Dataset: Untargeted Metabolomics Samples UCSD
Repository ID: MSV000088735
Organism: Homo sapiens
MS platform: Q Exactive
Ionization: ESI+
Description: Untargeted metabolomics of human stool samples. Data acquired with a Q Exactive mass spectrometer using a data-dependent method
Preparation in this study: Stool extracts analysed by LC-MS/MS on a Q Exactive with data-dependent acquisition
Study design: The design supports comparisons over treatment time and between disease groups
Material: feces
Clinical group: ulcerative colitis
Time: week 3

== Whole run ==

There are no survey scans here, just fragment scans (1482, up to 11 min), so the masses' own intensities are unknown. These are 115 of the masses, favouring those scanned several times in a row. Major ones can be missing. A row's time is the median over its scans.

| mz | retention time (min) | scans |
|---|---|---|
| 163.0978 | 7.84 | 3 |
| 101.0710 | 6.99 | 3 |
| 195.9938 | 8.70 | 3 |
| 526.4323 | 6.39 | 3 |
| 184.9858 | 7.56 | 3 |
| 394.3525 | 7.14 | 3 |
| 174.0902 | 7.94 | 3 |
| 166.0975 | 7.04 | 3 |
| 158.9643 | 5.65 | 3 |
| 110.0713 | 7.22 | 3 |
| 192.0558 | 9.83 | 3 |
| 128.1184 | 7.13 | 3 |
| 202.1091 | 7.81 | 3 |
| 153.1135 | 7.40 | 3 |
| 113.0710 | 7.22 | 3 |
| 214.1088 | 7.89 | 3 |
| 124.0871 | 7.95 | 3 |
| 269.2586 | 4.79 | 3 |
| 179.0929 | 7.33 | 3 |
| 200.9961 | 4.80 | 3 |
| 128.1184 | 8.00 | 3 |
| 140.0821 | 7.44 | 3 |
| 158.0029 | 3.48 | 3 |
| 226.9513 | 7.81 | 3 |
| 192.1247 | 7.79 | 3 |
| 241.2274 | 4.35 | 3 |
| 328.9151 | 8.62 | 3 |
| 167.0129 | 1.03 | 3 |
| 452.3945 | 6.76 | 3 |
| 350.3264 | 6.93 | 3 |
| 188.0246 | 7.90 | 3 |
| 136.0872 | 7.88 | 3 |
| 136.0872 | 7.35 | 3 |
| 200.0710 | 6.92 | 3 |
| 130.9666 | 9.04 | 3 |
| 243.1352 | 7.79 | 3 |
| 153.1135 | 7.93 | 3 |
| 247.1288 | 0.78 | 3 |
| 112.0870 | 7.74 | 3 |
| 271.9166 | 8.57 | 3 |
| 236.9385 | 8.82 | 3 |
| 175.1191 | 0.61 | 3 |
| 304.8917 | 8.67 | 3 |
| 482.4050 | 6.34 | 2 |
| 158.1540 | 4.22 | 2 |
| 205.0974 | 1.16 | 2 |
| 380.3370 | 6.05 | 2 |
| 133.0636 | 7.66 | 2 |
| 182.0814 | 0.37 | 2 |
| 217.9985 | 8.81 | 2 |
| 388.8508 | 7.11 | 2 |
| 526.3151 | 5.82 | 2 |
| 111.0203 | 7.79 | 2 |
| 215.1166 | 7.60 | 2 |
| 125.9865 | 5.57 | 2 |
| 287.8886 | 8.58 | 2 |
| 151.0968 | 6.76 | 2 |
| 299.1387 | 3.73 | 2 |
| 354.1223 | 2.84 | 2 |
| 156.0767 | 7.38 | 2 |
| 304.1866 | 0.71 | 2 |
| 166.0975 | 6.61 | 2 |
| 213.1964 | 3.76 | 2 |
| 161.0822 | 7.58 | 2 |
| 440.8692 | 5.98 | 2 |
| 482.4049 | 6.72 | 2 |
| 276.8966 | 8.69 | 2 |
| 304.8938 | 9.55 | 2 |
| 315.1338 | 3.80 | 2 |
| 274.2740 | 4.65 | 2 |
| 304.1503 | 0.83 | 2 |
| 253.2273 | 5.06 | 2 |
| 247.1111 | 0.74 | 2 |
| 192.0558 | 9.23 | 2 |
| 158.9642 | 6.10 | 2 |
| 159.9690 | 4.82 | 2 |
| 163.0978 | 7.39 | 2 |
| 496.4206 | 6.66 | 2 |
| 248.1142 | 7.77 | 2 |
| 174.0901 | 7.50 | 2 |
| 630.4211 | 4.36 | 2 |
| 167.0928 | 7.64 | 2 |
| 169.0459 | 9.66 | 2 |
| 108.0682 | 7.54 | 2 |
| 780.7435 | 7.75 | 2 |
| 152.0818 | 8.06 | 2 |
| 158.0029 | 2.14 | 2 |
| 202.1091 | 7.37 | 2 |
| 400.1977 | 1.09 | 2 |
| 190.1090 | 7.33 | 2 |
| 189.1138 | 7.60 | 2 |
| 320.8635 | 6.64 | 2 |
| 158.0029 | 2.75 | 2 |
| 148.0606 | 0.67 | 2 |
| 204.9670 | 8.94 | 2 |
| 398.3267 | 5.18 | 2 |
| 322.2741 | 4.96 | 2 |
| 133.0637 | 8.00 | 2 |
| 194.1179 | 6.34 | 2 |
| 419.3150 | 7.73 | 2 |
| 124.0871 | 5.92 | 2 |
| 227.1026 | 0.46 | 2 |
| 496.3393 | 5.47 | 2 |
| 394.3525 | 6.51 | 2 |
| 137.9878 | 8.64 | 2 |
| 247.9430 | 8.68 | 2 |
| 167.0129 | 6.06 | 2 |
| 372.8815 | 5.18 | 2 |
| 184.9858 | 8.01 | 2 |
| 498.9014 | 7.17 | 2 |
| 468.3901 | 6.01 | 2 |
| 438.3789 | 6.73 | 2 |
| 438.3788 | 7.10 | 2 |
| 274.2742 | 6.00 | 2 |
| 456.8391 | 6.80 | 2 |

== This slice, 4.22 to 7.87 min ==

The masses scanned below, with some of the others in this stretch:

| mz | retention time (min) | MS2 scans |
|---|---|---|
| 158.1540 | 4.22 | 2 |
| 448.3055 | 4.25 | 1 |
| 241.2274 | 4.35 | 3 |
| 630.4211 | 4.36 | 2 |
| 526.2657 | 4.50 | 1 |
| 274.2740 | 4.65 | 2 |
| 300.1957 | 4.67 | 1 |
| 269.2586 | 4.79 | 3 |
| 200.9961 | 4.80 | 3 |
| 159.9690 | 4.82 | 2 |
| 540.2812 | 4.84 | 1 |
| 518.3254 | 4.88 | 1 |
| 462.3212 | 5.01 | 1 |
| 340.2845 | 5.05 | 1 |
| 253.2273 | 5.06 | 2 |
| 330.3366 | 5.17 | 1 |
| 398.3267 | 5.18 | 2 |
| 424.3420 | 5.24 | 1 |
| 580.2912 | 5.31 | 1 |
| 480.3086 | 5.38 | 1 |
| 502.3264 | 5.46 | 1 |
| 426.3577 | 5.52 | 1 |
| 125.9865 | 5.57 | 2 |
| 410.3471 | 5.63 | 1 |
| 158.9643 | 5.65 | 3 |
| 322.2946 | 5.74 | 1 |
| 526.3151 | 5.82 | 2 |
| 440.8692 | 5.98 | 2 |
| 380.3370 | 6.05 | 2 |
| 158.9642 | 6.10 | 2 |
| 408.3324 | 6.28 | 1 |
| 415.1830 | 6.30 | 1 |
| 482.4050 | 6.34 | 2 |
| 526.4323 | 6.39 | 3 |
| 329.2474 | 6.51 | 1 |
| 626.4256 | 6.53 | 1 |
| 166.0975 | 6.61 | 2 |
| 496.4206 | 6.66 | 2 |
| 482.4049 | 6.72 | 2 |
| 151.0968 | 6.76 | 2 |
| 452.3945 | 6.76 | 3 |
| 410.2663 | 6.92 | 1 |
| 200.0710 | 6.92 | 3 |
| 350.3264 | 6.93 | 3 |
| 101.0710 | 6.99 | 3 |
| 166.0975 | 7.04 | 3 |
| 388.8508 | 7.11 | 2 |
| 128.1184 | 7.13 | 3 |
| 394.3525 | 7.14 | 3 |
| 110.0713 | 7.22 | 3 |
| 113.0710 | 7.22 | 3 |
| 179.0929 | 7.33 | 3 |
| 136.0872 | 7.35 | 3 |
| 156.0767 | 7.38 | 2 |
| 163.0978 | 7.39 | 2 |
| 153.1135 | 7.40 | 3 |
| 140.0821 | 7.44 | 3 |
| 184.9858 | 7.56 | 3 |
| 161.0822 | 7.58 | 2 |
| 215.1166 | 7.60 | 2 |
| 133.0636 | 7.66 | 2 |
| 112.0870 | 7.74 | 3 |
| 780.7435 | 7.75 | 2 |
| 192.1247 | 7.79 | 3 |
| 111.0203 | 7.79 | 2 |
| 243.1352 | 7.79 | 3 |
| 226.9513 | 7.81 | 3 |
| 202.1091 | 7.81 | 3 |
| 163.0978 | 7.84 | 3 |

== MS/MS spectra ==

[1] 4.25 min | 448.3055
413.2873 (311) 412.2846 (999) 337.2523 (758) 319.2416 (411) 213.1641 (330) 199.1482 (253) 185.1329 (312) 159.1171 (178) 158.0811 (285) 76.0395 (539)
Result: Ion formula C26H42NO5+; adduct and structure open. Likely class: Steroids and steroid derivatives.
Assigned peaks:
76.0395 = C2H6NO2+
158.0811 = C7H12NO3+
159.1171 = C12H15+
185.1329 = C14H17+
199.1482 = C15H19+
213.1641 = C16H21+
319.2416 = C24H31+
337.2523 = C24H33O+
412.2846 = C26H38NO3+ loss of 2 H2O

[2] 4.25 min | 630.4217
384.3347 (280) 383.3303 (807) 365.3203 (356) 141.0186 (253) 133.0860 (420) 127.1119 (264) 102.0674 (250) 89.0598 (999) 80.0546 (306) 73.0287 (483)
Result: C33H60NO10+; most likely C33H56O10 as [M+NH4]+. No structure assigned.
Assigned peaks:
73.0287 = C3H5O2+
89.0598 = C4H9O2+
127.1119 = C8H15O+
133.0860 = C6H13O3+
141.0186 = C6H5O4+

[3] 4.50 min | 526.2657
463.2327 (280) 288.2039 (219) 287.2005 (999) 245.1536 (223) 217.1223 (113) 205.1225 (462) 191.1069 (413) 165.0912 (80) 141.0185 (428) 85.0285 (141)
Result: C26H40NO10+; most likely C26H36O10 as [M+NH4]+. No structure assigned. Likely class: Prenol lipids.
Assigned peaks:
85.0285 = C4H5O2+
141.0185 = C6H5O4+
165.0912 = C10H13O2+
191.1069 = C12H15O2+
205.1225 = C13H17O2+
217.1223 = C14H17O2+
245.1536 = C16H21O2+
287.2005 = C19H27O2+
463.2327 = C25H35O8+ loss of CH5NO2

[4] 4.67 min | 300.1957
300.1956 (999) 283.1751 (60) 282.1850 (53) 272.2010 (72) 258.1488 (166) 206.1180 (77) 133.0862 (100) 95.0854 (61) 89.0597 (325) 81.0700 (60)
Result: Ion formula C19H26NO2+; adduct and structure open.
Assigned peaks:
81.0700 = C6H9+
95.0854 = C7H11+
206.1180 = C12H16NO2+ loss of C7H10
258.1488 = C16H20NO2+ loss of C3H6
272.2010 = C18H26NO+ loss of CO
282.1850 = C19H24NO+ loss of H2O
300.1956 = C19H26NO2+ (precursor)

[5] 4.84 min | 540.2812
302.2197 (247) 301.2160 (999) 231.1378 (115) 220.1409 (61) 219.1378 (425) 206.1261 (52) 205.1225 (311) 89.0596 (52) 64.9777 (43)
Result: C27H42NO10+; most likely C27H38O10 as [M+NH4]+. No structure assigned. Likely class: Prenol lipids.
Assigned peaks:
89.0596 = C4H9O2+
205.1225 = C13H17O2+
219.1378 = C14H19O2+
231.1378 = C15H19O2+
301.2160 = C20H29O2+

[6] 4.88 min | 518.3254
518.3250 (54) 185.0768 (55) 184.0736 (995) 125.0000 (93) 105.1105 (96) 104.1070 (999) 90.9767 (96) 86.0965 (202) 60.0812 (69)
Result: [M+H]+ of LPC 18:3, C26H48NO7P (rule-based lipid annotation).
Assigned peaks:
60.0812 = C3H10N+
86.0965 = C5H12N+
104.1070 = C5H14NO+
125.0000 = C2H6O4P+
184.0736 = C5H15NO4P+
518.3250 = C26H49NO7P+ (precursor)

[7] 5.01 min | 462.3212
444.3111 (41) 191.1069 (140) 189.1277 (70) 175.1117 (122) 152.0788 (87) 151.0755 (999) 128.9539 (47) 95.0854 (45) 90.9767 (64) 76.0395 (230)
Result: Ion formula C27H44NO5+; adduct and structure open.
Assigned peaks:
76.0395 = C2H6NO2+
95.0854 = C7H11+
151.0755 = C9H11O2+
175.1117 = C12H15O+
189.1277 = C13H17O+
191.1069 = C12H15O2+
444.3111 = C27H42NO4+ loss of H2O

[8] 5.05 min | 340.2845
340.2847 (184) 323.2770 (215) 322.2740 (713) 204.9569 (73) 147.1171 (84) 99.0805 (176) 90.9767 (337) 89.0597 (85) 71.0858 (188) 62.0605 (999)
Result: C20H38NO3+; most likely C20H37NO3 as [M+H]+. No structure assigned. Likely class: Organonitrogen compounds.
Assigned peaks:
62.0605 = C2H8NO+
71.0858 = C5H11+
99.0805 = C6H11O+
147.1171 = C11H15+
322.2740 = C20H36NO2+ loss of H2O
340.2847 = C20H38NO3+ (precursor)

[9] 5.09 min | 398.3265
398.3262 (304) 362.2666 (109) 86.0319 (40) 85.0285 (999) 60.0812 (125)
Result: acylcarnitine; CAR 16:1; C23H43NO4; [M+H]+.
Assigned peaks:
60.0812 = C3H10N+
85.0285 = C4H5O2+
398.3262 = C23H44NO4+ (precursor)

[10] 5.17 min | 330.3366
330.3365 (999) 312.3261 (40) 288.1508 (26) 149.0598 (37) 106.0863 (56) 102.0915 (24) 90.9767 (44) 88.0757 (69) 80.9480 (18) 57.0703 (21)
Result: Ion formula C20H44NO2+; adduct and structure open. Likely class: Fatty Acyls.
Assigned peaks:
57.0703 = C4H9+
312.3261 = C20H42NO+ loss of H2O
330.3365 = C20H44NO2+ (precursor)

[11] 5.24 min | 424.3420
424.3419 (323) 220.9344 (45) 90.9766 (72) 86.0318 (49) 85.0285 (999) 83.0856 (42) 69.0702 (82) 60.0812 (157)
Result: Ion formula C25H46NO4+; adduct and structure open. Likely class: Fatty Acyls.
Assigned peaks:
60.0812 = C3H10N+
69.0702 = C5H9+
83.0856 = C6H11+
85.0285 = C4H5O2+
424.3419 = C25H46NO4+ (precursor)

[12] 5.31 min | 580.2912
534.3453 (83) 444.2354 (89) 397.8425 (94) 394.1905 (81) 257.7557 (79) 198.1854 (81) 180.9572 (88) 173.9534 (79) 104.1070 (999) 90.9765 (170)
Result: Small ions: 104.1070 C5H14NO+. Possible markers: 104.1070 (choline).

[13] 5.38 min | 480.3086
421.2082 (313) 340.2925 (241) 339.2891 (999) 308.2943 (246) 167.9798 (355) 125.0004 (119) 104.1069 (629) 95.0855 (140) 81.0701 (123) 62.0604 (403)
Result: Ion formula C23H47NO7P+; adduct and structure open. Likely class: Glycerophospholipids.
Assigned peaks:
62.0604 = C2H8NO+
81.0701 = C6H9+
95.0855 = C7H11+
104.1069 = C5H14NO+
125.0004 = C2H6O4P+
308.2943 = C20H38NO+ loss of C3H9O6P
339.2891 = C21H39O3+ loss of C2H8NO4P

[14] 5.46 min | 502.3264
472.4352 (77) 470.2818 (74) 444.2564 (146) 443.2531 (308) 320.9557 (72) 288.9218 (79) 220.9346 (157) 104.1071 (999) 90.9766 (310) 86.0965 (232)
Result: Ion formula C24H50NNaO6P+; adduct and structure open. Likely class: Glycerophospholipids.
Assigned peaks:
86.0965 = C5H12N+
104.1071 = C5H14NO+
443.2531 = C21H41NaO6P+ loss of C3H9N

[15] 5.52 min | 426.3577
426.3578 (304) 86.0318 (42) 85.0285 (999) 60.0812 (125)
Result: Ion formula C25H48NO4+; adduct and structure open. Likely class: Fatty Acyls.
Assigned peaks:
60.0812 = C3H10N+
85.0285 = C4H5O2+
426.3578 = C25H48NO4+ (precursor)

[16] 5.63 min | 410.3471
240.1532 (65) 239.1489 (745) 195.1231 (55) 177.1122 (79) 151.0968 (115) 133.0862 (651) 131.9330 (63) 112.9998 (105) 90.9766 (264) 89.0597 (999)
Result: C21H48NO6+; most likely C21H44O6 as [M+NH4]+. No structure assigned. Likely class: Organooxygen compounds.
Assigned peaks:
151.0968 = C6H15O4+
195.1231 = C8H19O5+
239.1489 = C10H23O6+ loss of C11H25N
Structure candidates for C21H44O6 [M+NH4]+, most likely first:
0.43 2-[2-[2-[2-(2-undecoxyethoxy)ethoxy]ethoxy]ethoxy]ethanol, CCCCCCCCCCCOCCOCCOCCOCCOCCO
0.19 CCCCCCCCCC(C)OCCOCCOCCOCCOCCO
0.06 CCCCCCCCC(CC)OCCOCCOCCOCCOCCO
0.32 not listed

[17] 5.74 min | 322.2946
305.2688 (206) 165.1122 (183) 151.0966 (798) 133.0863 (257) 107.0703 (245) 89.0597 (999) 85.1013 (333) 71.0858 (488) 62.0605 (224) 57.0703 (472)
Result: Ion formula C17H40NO4+; adduct and structure open. Likely class: Organooxygen compounds.
Assigned peaks:
57.0703 = C4H9+
71.0858 = C5H11+
85.1013 = C6H13+
107.0703 = C4H11O3+
151.0966 = C6H15O4+ loss of C11H25N
165.1122 = C7H17O4+ loss of C10H23N
305.2688 = C17H37O4+ loss of NH3

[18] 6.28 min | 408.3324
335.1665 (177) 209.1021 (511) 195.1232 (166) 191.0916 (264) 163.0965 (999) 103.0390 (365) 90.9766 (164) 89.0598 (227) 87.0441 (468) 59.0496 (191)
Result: C21H46NO6+; most likely C21H42O6 as [M+NH4]+. No structure assigned.
Assigned peaks:
59.0496 = C3H7O+
87.0441 = C4H7O2+
103.0390 = C4H7O3+
163.0965 = C7H15O4+
191.0916 = C8H15O5+
195.1232 = C8H19O5+
209.1021 = C8H17O6+ loss of C13H29N

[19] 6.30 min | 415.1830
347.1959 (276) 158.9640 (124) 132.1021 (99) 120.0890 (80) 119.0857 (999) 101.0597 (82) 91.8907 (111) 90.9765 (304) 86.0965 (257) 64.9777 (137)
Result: Small ions: 132.1021 C6H14NO2+, 119.0857 C9H11+, 101.0597 C5H9O2+, 86.0965 C5H12N+. Possible markers: 86.0965 (leucine or isoleucine immonium).

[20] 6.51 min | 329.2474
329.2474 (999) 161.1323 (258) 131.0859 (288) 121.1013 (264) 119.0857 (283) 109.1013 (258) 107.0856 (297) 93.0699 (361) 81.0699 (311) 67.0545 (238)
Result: Ion formula C22H33O2+; adduct and structure open. Likely class: Fatty Acyls.
Assigned peaks:
67.0545 = C5H7+
81.0699 = C6H9+
93.0699 = C7H9+
107.0856 = C8H11+
109.1013 = C8H13+
119.0857 = C9H11+
121.1013 = C9H13+
131.0859 = C10H11+ loss of C12H22O2
161.1323 = C12H17+ loss of C10H16O2
329.2474 = C22H33O2+ (precursor)

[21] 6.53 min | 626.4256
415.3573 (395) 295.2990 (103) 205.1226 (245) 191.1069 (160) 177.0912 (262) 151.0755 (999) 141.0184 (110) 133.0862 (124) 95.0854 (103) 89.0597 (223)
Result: C34H60NO9+; most likely C34H56O9 as [M+NH4]+. No structure assigned. Likely class: Prenol lipids.
Assigned peaks:
95.0854 = C7H11+
141.0184 = C6H5O4+
151.0755 = C9H11O2+
177.0912 = C11H13O2+
191.1069 = C12H15O2+
205.1226 = C13H17O2+
295.2990 = C20H39O+
415.3573 = C28H47O2+

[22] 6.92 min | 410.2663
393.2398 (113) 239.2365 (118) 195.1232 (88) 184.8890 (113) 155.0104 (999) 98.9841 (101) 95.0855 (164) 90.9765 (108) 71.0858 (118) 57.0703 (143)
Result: Tentatively CPA(16:0/0:0), CCCCCCCCCCCCCCCC(=O)OCC1COP(=O)(O)O1 or a related isomer (C19H37O6P, [M+NH4]+). Likely class: Glycerophospholipids.
Assigned peaks:
57.0703 = C4H9+
71.0858 = C5H11+
95.0855 = C7H11+
98.9841 = H4O4P+
155.0104 = C3H8O5P+
239.2365 = C16H31O+ loss of C3H10NO5P
393.2398 = C19H38O6P+ loss of NH3

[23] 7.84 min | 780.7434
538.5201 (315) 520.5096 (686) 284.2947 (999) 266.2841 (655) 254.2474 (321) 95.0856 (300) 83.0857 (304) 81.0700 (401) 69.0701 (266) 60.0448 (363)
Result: Tentatively CCCCCCCCCCCCCCCC(O)C(CO)NC(=O)CC(CCCCCCCCCCCCC)OC(=O)CCCCCCCCCCCCCC or a related isomer (C49H97NO5, [M+H]+). Likely class: Fatty Acyls.
Assigned peaks:
60.0448 = C2H6NO+
69.0701 = C5H9+
81.0700 = C6H9+
83.0857 = C6H11+
95.0856 = C7H11+
254.2474 = C16H32NO+
266.2841 = C18H36N+
284.2947 = C18H38NO+
520.5096 = C34H66NO2+
538.5201 = C34H68NO3+
Structure candidates for C49H97NO5 [M+H]+, most likely first:
0.41 CCCCCCCCCCCCCCCC(O)C(CO)NC(=O)CC(CCCCCCCCCCCCC)OC(=O)CCCCCCCCCCCCCC
0.59 not listed

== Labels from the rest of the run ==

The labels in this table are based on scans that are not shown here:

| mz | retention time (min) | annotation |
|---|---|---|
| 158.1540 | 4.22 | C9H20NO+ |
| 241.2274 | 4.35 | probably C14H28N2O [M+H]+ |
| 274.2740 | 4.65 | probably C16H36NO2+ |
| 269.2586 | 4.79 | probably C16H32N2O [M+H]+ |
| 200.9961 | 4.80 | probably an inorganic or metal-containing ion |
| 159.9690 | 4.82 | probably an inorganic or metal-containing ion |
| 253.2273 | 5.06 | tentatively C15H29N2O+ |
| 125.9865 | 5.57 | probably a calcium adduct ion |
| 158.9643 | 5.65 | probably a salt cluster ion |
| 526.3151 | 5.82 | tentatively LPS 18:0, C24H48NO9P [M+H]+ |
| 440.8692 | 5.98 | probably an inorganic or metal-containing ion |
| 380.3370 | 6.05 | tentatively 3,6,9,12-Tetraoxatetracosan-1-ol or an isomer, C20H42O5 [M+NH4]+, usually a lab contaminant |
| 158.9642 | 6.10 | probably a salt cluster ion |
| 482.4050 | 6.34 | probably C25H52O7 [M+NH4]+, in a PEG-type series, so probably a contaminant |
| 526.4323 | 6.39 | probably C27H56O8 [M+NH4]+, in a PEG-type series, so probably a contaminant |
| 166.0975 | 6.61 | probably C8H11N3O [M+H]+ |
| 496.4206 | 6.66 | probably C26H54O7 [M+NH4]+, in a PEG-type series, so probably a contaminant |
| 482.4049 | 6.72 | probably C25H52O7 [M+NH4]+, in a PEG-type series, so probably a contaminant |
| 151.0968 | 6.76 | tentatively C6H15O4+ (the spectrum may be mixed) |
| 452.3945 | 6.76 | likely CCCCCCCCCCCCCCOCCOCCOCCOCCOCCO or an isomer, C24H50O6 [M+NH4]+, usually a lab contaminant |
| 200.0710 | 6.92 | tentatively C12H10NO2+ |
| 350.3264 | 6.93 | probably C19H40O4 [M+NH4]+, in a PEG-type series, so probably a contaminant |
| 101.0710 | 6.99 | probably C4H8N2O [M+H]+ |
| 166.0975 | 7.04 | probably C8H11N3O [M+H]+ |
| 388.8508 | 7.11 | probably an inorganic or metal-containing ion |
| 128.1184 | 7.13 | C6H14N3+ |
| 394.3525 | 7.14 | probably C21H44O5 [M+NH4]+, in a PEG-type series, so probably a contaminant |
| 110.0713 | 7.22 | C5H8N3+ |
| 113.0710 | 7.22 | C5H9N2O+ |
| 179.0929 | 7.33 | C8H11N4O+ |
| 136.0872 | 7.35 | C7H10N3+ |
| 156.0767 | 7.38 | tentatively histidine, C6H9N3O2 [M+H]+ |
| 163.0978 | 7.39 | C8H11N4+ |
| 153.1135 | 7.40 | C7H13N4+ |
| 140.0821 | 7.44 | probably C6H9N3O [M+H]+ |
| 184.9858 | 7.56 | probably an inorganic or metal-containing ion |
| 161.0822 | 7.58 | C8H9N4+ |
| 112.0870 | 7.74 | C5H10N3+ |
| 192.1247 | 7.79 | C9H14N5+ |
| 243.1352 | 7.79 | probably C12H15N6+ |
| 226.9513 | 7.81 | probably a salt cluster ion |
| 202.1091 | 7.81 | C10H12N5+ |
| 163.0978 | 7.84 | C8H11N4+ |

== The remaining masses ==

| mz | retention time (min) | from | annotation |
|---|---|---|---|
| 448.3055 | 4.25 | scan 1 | C26H42NO5+ |
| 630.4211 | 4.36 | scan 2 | probably C33H56O10 [M+NH4]+ |
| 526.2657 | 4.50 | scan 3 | probably C26H36O10 [M+NH4]+ |
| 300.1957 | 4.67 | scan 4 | C19H26NO2+ |
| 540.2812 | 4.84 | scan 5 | probably C27H38O10 [M+NH4]+ |
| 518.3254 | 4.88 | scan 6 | LPC 18:3, C26H48NO7P [M+H]+ |
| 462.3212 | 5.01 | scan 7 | C27H44NO5+ |
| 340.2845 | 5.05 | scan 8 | probably C20H37NO3 [M+H]+ |
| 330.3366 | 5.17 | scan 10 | C20H44NO2+ |
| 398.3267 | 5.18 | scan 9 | CAR 16:1, C23H43NO4 [M+H]+ |
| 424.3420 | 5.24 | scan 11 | C25H46NO4+ |
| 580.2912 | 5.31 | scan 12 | unknown |
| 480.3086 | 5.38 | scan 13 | C23H47NO7P+ |
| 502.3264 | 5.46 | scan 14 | C24H50NNaO6P+ |
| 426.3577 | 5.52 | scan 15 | C25H48NO4+ |
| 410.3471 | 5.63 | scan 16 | probably C21H44O6 [M+NH4]+ |
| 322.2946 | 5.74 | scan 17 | C17H40NO4+ |
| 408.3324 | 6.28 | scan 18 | probably C21H42O6 [M+NH4]+ |
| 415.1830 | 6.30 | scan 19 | unknown |
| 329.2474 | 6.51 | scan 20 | C22H33O2+ |
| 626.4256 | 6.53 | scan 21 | probably C34H56O9 [M+NH4]+ |
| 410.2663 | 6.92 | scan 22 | tentatively CPA(16:0/0:0) or an isomer, C19H37O6P [M+NH4]+ |
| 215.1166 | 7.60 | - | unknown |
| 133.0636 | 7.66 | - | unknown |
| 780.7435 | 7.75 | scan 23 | tentatively CCCCCCCCCCCCCCCC(O)C(CO)NC(=O)CC(CCCCCCCCCCCCC)OC(=O)CCCCCCCCCCCCCC or an isomer, C49H97NO5 [M+H]+ |
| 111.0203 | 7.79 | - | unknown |